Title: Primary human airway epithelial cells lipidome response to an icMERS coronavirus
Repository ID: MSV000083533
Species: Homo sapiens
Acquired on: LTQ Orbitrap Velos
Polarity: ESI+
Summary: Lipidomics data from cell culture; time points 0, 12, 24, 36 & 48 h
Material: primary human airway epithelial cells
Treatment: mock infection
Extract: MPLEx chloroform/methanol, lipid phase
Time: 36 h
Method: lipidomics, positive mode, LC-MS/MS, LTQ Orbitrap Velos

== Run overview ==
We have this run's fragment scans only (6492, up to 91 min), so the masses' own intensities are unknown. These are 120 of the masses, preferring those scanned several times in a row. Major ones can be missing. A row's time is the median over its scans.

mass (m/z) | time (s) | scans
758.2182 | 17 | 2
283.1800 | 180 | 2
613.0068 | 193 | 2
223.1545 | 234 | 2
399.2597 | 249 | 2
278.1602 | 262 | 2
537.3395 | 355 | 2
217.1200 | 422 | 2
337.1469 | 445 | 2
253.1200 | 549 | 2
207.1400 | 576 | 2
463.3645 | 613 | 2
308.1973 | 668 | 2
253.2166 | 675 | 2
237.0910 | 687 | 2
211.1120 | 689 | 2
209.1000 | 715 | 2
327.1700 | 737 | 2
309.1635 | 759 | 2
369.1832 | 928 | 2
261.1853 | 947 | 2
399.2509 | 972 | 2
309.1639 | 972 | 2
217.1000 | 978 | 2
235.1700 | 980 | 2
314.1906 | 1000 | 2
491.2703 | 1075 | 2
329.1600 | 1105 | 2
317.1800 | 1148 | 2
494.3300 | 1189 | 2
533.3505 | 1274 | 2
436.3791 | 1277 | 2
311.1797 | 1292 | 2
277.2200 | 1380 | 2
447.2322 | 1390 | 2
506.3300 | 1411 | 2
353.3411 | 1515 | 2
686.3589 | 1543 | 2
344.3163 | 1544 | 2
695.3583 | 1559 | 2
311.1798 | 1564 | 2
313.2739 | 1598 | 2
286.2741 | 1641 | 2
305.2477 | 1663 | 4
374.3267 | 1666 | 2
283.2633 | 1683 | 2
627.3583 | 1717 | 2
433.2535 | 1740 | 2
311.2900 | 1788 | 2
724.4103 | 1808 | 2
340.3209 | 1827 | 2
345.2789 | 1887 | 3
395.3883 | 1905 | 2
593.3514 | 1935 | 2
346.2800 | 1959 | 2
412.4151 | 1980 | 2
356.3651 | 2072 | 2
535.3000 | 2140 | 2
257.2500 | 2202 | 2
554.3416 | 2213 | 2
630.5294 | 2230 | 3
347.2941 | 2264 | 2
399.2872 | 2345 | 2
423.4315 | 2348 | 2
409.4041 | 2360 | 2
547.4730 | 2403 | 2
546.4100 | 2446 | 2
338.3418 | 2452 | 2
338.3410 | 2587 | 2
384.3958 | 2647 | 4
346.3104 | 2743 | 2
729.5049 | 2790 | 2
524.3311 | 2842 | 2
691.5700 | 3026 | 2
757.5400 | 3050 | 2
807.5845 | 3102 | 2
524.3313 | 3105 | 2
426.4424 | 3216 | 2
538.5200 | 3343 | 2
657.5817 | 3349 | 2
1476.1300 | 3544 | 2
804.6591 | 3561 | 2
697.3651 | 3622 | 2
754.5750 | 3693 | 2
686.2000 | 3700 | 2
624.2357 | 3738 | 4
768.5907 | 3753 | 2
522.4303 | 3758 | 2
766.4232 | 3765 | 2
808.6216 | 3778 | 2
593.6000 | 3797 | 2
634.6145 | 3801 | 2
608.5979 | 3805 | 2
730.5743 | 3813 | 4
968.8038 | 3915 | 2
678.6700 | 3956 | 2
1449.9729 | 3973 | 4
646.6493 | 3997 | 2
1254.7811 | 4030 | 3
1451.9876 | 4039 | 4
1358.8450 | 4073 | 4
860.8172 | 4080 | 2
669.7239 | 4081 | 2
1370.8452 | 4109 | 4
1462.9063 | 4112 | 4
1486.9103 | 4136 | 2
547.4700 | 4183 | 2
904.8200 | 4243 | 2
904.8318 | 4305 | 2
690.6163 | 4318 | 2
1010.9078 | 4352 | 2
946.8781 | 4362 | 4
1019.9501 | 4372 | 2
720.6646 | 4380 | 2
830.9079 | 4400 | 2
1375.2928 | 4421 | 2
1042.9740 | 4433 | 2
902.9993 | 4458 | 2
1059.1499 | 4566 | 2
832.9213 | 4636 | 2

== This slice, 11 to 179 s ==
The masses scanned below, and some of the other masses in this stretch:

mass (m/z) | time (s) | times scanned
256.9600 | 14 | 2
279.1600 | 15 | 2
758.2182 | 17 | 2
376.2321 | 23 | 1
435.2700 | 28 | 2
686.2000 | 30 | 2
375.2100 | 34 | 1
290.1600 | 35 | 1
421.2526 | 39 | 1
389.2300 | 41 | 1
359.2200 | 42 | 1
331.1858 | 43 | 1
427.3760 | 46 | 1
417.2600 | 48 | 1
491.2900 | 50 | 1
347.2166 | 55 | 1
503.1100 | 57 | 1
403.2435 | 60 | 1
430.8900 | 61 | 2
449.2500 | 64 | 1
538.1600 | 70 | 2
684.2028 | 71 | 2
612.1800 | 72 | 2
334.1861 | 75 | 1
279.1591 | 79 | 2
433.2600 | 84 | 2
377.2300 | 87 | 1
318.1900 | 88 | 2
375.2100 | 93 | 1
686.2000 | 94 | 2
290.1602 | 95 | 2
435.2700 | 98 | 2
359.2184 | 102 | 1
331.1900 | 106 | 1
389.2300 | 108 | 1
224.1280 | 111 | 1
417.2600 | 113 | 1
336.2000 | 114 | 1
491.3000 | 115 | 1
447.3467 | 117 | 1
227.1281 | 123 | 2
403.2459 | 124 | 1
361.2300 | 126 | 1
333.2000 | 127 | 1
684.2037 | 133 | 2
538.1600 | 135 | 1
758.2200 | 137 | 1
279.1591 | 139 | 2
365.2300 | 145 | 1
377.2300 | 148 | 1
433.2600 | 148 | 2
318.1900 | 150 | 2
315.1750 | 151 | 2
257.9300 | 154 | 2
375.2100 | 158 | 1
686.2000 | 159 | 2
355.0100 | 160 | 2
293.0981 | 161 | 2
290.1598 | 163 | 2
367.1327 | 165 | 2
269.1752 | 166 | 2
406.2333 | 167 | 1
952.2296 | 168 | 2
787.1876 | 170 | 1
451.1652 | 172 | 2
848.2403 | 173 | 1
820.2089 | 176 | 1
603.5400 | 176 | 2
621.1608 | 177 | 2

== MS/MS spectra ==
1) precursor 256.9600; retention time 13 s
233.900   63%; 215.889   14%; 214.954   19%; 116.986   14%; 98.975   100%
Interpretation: Reads as inorganic or metal-containing ion. Confidence 0.65.

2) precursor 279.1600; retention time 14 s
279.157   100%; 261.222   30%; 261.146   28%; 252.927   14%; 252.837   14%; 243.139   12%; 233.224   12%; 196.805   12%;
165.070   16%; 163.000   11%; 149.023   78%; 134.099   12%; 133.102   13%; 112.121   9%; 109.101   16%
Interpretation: Ion formula probably C16H23O4+. This scan alone may not settle the call.

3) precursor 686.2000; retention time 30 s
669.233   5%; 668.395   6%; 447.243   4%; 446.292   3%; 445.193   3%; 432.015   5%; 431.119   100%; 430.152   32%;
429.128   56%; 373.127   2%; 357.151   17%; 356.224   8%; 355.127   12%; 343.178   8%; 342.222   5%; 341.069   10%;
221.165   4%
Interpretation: Reads as siloxane background ion. This scan alone may not settle the call. Confidence 0.93.

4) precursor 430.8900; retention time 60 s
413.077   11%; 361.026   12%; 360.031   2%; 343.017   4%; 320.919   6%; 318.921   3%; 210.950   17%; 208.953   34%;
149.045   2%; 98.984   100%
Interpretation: Reads as inorganic or metal-containing ion. Confidence 0.80.

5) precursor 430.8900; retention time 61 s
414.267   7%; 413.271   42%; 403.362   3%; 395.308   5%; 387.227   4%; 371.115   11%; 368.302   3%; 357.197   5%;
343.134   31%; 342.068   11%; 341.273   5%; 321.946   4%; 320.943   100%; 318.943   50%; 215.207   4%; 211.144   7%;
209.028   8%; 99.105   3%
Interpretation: Reads as inorganic or metal-containing ion. This scan alone may not settle the call. Confidence 0.76.

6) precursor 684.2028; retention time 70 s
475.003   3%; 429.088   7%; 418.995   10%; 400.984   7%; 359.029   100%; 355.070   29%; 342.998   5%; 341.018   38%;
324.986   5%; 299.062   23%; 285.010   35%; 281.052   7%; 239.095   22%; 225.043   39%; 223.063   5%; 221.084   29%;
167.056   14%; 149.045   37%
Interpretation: Reads as siloxane background ion. Confidence 0.95.

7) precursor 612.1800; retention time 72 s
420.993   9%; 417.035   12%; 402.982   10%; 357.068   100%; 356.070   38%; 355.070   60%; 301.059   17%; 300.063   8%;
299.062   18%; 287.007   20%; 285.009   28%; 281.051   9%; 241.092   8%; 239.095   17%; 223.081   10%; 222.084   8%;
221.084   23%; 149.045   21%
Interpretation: Reads as siloxane background ion. This scan alone may not settle the call. Confidence 0.93.

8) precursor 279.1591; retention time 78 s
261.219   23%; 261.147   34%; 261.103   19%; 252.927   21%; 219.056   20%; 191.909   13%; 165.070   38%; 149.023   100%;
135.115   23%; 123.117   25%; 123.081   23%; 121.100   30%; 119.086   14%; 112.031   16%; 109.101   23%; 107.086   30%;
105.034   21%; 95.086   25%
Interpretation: Ion C16H23O4+, likely [M+H]+ of C16H22O4; structure open. Confidence 0.86. Class: Benzene and substituted derivatives.
Fragment ions: 165.070 C13H9+ | 149.023 C8H5O3+ | 123.117 C9H15+ | 123.081 C8H11O+ | 121.100 C9H13+ | 119.086 C9H11+ | 109.101 C8H13+ | 107.086 C8H11+ | 105.034 C7H5O+ | 95.086 C7H11+
Ranked candidates for C16H22O4 [M+H]+: 0.13 Dibutyl phthalate, CCCCOC(=O)c1ccccc1C(=O)OCCCC | 0.04 Octyl hydrogen phthalate, CCCCCCCCOC(=O)c1ccccc1C(=O)O | 0.83 other

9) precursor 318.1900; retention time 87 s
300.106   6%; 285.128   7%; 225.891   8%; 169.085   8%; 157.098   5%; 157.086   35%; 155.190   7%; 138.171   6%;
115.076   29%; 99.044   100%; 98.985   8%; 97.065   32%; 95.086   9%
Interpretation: Ion C15H28NO6+, likely [M+NH4]+ of C15H24O6; structure open. Confidence 0.89.
Fragment ions: 169.085 C9H13O3+ | 157.086 C8H13O3+ | 115.076 C6H11O2+ | 99.044 C5H7O2+ | 97.065 C6H9O+ | 95.086 C7H11+

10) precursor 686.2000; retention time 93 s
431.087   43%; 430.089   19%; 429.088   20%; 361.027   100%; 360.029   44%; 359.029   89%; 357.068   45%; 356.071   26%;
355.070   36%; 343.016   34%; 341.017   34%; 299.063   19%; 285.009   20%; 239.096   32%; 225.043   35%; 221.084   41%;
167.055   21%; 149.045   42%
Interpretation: Reads as siloxane background ion. Confidence 0.95.

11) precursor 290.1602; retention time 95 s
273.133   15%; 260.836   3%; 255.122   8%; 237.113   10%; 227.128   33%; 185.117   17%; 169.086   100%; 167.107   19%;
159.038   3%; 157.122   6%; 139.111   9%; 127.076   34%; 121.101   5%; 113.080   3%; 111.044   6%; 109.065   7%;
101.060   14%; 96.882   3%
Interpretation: Ion formula C13H24NO6+; adduct and structure open. Confidence 0.99.
Fragment ions: 273.133 C13H21O6+ loss of NH3 | 255.122 C13H19O5+ loss of H2O + NH3 | 237.113 C13H17O4+ loss of 2 H2O + NH3 | 227.128 C12H19O4+ loss of CH5NO2 | 185.117 C10H17O3+ | 169.086 C9H13O3+ | 167.107 C10H15O2+ | 157.122 C9H17O2+ | 139.111 C9H15O+ | 127.076 C7H11O2+ | 121.101 C9H13+ | 111.044 C6H7O2+ | 109.065 C7H9O+ | 101.060 C5H9O2+

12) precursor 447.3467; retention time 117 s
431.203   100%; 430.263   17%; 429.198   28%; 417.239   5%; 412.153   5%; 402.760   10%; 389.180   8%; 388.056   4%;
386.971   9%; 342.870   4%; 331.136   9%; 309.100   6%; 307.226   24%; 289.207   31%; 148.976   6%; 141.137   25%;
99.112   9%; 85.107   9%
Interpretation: Ion formula probably C28H47O4+. Some main peaks are unassigned, so the spectrum may be mixed.

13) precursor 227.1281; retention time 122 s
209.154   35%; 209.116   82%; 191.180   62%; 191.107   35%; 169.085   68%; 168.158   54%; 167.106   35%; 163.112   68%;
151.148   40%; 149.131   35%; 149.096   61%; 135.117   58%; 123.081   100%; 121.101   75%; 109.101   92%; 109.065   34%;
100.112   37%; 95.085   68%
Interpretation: Ion formula probably C12H19O4+. The call may need more than this one scan. Confidence 0.77.
Fragment ions: 191.107 C12H15O2+ loss of 2 H2O | 169.085 C9H13O3+ loss of C3H6O | 167.106 C10H15O2+ loss of C2H4O2 | 163.112 C11H15O+ loss of CH2O2 + H2O | 149.096 C10H13O+ loss of C2H6O3 | 135.117 C10H15+ loss of C2H4O4 | 123.081 C8H11O+ | 121.101 C9H13+ | 109.101 C8H13+ | 109.065 C7H9O+ | 95.085 C7H11+

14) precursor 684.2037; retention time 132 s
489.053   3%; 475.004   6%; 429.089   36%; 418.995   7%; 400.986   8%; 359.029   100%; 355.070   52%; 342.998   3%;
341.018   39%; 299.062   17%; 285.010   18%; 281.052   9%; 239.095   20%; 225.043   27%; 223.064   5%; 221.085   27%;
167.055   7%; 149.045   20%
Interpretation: Reads as siloxane background ion. Confidence 0.95.

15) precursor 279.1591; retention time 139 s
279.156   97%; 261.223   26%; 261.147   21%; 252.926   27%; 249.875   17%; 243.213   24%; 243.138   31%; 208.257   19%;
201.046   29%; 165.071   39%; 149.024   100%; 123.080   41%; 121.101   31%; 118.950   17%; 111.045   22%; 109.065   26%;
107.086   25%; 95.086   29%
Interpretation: Ion formula C16H23O4+; adduct and structure open. Confidence 0.98. Class: Benzene and substituted derivatives.
Fragment ions: 279.156 precursor | 243.138 C16H19O2+ loss of 2 H2O | 165.071 C13H9+ | 149.024 C8H5O3+ | 123.080 C8H11O+ | 121.101 C9H13+ | 111.045 C6H7O2+ | 109.065 C7H9O+ | 107.086 C8H11+ | 95.086 C7H11+

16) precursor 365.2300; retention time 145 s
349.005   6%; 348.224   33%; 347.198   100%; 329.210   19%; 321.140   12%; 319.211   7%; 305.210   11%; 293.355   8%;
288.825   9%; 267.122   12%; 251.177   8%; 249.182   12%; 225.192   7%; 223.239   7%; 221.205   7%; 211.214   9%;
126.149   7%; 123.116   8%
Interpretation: Precursor loses 2 H2O to 329.210, C2H4O2 to 305.210. Formula: undetermined. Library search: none.

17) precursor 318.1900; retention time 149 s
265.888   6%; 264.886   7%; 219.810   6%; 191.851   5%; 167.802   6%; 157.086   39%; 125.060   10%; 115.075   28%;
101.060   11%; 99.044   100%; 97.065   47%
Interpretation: Ion C15H28NO6+, likely [M+NH4]+ of C15H24O6; structure open. Confidence 0.90.
Fragment ions: 157.086 C8H13O3+ | 125.060 C7H9O2+ | 115.075 C6H11O2+ | 101.060 C5H9O2+ | 99.044 C5H7O2+ | 97.065 C6H9O+

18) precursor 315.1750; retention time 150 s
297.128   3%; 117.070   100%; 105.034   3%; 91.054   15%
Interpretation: Ion formula probably C23H23O+. Confidence 0.78.
Fragment ions: 117.070 C9H9+ | 91.054 C7H7+

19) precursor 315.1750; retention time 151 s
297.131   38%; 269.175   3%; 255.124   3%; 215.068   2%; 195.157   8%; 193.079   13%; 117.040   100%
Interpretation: Ion formula probably C23H23O+. This scan alone may not settle the call. Some main peaks are unassigned, so the spectrum may be mixed.

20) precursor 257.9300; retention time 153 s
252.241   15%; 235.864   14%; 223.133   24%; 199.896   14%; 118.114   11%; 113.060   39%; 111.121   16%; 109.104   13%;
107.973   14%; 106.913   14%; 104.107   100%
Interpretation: Formula: undetermined. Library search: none.

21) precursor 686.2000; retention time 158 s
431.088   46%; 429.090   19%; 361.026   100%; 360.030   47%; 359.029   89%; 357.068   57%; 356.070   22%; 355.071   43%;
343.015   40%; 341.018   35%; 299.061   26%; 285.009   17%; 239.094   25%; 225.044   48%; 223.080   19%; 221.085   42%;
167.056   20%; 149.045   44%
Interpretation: Reads as siloxane background ion. Confidence 0.95.

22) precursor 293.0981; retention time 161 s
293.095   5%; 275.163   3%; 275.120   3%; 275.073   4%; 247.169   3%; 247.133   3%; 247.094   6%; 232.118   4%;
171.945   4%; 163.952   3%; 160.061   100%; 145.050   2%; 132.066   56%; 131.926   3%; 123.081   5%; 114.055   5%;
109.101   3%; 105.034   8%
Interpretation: Best structure, with high confidence: EDTA, O=C(O)CN(CCN(CC(=O)O)CC(=O)O)CC(=O)O (C10H16N2O8, [M+H]+). Confidence 0.90. Class: Carboxylic acids and derivatives.
Fragment ions: 247.094 C9H15N2O6+ loss of CH2O2 | 160.061 C6H10NO4+ from *CCN(CC(=O)O)CC(=O)O | 132.066 C5H10NO3+ | 123.081 C8H11O+ | 114.055 C5H8NO2+ | 105.034 C7H5O+
Ranked candidates for C10H16N2O8 [M+H]+: 0.90 EDTA, O=C(O)CN(CCN(CC(=O)O)CC(=O)O)CC(=O)O | 0.10 other

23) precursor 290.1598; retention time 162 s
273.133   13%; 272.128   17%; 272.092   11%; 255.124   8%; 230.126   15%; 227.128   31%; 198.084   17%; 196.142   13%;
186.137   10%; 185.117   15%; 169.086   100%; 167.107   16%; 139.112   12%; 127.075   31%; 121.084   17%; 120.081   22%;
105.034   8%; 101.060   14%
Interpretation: Ion formula C13H24NO6+; adduct and structure open. Confidence 0.95.
Fragment ions: 273.133 C13H21O6+ loss of NH3 | 255.124 C13H19O5+ loss of H2O + NH3 | 227.128 C12H19O4+ loss of CH5NO2 | 185.117 C10H17O3+ | 169.086 C9H13O3+ | 167.107 C10H15O2+ | 139.112 C9H15O+ | 127.075 C7H11O2+ | 120.081 C8H10N+ | 105.034 C7H5O+ | 101.060 C5H9O2+

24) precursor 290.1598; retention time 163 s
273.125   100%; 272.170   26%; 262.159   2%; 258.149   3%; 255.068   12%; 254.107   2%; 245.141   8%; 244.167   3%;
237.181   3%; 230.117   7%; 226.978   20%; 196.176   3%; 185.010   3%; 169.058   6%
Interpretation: Ion formula C13H24NO6+; adduct and structure open. This scan alone may not settle the call. Some main peaks are unassigned, so the spectrum may be mixed.

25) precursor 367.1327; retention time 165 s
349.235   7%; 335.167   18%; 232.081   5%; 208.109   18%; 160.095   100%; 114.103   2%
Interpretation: Ion formula C17H23N2O5S+; adduct and structure open. This scan alone may not settle the call. Some main peaks are unassigned, so the spectrum may be mixed.

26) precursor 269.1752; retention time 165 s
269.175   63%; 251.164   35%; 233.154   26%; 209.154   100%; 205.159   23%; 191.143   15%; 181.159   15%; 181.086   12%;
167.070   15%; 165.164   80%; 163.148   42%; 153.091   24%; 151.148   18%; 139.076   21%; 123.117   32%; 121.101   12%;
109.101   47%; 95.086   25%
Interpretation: Ion formula C15H25O4+; adduct and structure open. Confidence 0.99.
Fragment ions: 269.175 precursor | 251.164 C15H23O3+ loss of H2O | 233.154 C15H21O2+ loss of 2 H2O | 209.154 C13H21O2+ loss of C2H4O2 | 205.159 C14H21O+ loss of CH2O2 + H2O | 191.143 C13H19O+ loss of C2H6O3 | 181.159 C12H21O+ loss of C3H4O3 | 181.086 C10H13O3+ loss of C5H12O | 167.070 C9H11O3+ | 165.164 C12H21+ | 163.148 C12H19+ | 153.091 C9H13O2+ | 151.148 C11H19+ | 139.076 C8H11O2+ | 123.117 C9H15+ | 121.101 C9H13+ | 109.101 C8H13+ | 95.086 C7H11+

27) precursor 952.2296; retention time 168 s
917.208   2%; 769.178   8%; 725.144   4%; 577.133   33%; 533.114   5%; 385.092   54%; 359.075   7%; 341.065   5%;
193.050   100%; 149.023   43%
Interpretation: Ion C48H42NO20+, likely [M+NH4]+ of C48H38O20; structure open. Confidence 0.76.
Fragment ions: 769.178 C40H33O16+ | 725.144 C45H25O10+ | 577.133 C30H25O12+ | 533.114 C21H25O16+ | 385.092 C20H17O8+ | 359.075 C18H15O8+ | 341.065 C18H13O7+ | 193.050 C10H9O4+ | 149.023 C8H5O3+
Ranked candidates for C48H38O20 [M+NH4]+: 0.14 O=C(O)c1ccc(C(=O)OCCOC(=O)c2ccc(C(=O)OCCOC(=O)c3ccc(C(=O)OCCOC(=O)c4ccc(C(=O)OCCOC(=O)c5ccc(C(=O)O)cc5)cc4)cc3)cc2)cc1 (in silico) | 0.05 O=C(O)c1ccccc1C(=O)OCCOC(=O)c1ccccc1C(=O)OCCOC(=O)c1ccccc1C(=O)OCCOC(=O)c1ccccc1C(=O)OCCOC(=O)c1ccccc1C(=O)O (in silico) | 0.81 other

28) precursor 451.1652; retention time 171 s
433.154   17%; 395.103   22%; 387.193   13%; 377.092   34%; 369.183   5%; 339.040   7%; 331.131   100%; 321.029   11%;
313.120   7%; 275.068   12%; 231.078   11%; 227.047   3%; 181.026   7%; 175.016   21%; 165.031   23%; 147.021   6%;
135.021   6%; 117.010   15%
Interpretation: Precursor loses H2O to 433.154, C4H8 to 395.103. Ranked ion formulas (unconfirmed): C19H33O8P2+ 0.58. The first would be C19H32O8P2 as [M+H]+. Under C19H33O8P2+: fragment formulas: 433.154 C19H31O7P2+, 395.103 C15H25O8P2+, 377.092 C15H23O7P2+, 369.183 C19H30O5P+, 339.040 C11H17O8P2+, 321.029 C11H15O7P2+, 313.120 C15H22O5P+, 231.078 C10H16O4P+, 181.026 C5H10O5P+, 175.016 C6H8O4P+, 165.031 C5H10O4P+, 147.021 C5H8O3P+, 135.021 C4H8O3P+. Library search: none.

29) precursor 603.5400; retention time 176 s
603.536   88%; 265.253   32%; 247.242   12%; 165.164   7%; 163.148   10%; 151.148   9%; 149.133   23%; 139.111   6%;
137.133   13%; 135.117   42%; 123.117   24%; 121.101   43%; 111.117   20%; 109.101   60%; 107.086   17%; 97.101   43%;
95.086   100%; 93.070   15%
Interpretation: By mass alone: 165.164 C12H21+, 163.148 C12H19+, 151.148 C11H19+, 149.133 C11H17+, 137.133 C10H17+, 135.117 C10H15+, 123.117 C9H15+, 121.101 C9H13+, 111.117 C8H15+, 109.101 C8H13+, 107.086 C8H11+, 97.101 C7H13+, 95.086 C7H11+, 93.070 C7H9+. Formula: undetermined. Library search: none.

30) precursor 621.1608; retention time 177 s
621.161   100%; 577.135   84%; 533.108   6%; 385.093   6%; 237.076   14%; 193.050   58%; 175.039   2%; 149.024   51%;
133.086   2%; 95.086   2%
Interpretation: Ranked ion formulas (unconfirmed): C32H29O13+ 0.67; C20H33N2O20+ 0.15. The first would be C32H28O13 as [M+H]+. Under C32H29O13+: peaks explained: 577.135 C30H25O12+, 533.108 C28H21O11+, 385.093 C20H17O8+, 237.076 C12H13O5+, 193.050 C10H9O4+, 149.024 C8H5O3+. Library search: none.

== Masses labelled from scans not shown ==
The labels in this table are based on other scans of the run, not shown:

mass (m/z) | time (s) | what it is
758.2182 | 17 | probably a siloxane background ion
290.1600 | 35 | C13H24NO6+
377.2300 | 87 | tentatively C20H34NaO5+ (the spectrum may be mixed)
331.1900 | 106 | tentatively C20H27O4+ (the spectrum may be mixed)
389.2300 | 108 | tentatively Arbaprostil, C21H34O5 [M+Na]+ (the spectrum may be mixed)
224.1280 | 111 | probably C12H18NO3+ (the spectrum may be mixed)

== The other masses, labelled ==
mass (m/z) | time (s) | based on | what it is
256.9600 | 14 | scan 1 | probably an inorganic or metal-containing ion
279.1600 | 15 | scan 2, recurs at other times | tentatively C16H23O4+ (perhaps background, or a peak's tail)
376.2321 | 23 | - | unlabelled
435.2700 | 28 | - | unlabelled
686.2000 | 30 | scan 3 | probably a siloxane background ion
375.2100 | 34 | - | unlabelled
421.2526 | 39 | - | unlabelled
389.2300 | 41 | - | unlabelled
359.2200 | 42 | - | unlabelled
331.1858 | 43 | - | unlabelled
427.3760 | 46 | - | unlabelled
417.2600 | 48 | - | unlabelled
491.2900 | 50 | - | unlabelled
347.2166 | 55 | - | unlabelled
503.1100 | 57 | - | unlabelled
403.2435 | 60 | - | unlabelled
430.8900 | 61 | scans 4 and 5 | probably an inorganic or metal-containing ion
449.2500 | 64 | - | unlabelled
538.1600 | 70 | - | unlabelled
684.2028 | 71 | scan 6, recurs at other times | probably a siloxane background ion (perhaps background, or a peak's tail)
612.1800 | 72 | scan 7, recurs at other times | probably a siloxane background ion (perhaps background, or a peak's tail)
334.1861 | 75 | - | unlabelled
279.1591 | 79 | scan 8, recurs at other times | probably C16H22O4 [M+H]+ (perhaps background, or a peak's tail)
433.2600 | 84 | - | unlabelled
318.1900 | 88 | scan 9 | probably C15H24O6 [M+NH4]+
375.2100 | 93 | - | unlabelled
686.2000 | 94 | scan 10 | probably a siloxane background ion
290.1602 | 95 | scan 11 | C13H24NO6+
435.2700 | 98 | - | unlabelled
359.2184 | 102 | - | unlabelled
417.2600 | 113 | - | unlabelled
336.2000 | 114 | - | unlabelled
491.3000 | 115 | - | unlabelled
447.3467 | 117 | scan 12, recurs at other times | tentatively C28H47O4+ (the spectrum may be mixed) (perhaps background, or a peak's tail)
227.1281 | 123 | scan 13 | tentatively C12H19O4+
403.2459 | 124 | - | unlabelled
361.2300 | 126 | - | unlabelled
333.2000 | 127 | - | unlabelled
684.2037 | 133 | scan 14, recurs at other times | probably a siloxane background ion (perhaps background, or a peak's tail)
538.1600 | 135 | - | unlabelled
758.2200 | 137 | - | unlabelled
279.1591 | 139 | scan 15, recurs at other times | C16H23O4+ (perhaps background, or a peak's tail)
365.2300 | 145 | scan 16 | unlabelled
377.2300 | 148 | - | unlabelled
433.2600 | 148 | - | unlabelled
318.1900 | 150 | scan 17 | probably C15H24O6 [M+NH4]+
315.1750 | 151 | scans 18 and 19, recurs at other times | tentatively C23H23O+ (perhaps background, or a peak's tail)
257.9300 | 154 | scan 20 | unlabelled
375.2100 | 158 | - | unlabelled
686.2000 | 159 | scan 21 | probably a siloxane background ion
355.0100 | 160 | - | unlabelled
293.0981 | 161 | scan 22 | EDTA, C10H16N2O8 [M+H]+, usually a lab contaminant
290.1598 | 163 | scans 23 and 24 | C13H24NO6+
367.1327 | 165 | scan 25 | probably C17H23N2O5S+ (the spectrum may be mixed)
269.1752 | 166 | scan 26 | C15H25O4+
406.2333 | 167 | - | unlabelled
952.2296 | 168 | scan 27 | probably C48H38O20 [M+NH4]+
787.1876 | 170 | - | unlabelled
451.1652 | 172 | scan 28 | unlabelled
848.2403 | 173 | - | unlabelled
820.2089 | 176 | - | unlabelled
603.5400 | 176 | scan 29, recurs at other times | unlabelled (perhaps background, or a peak's tail)
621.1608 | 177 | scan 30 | unlabelled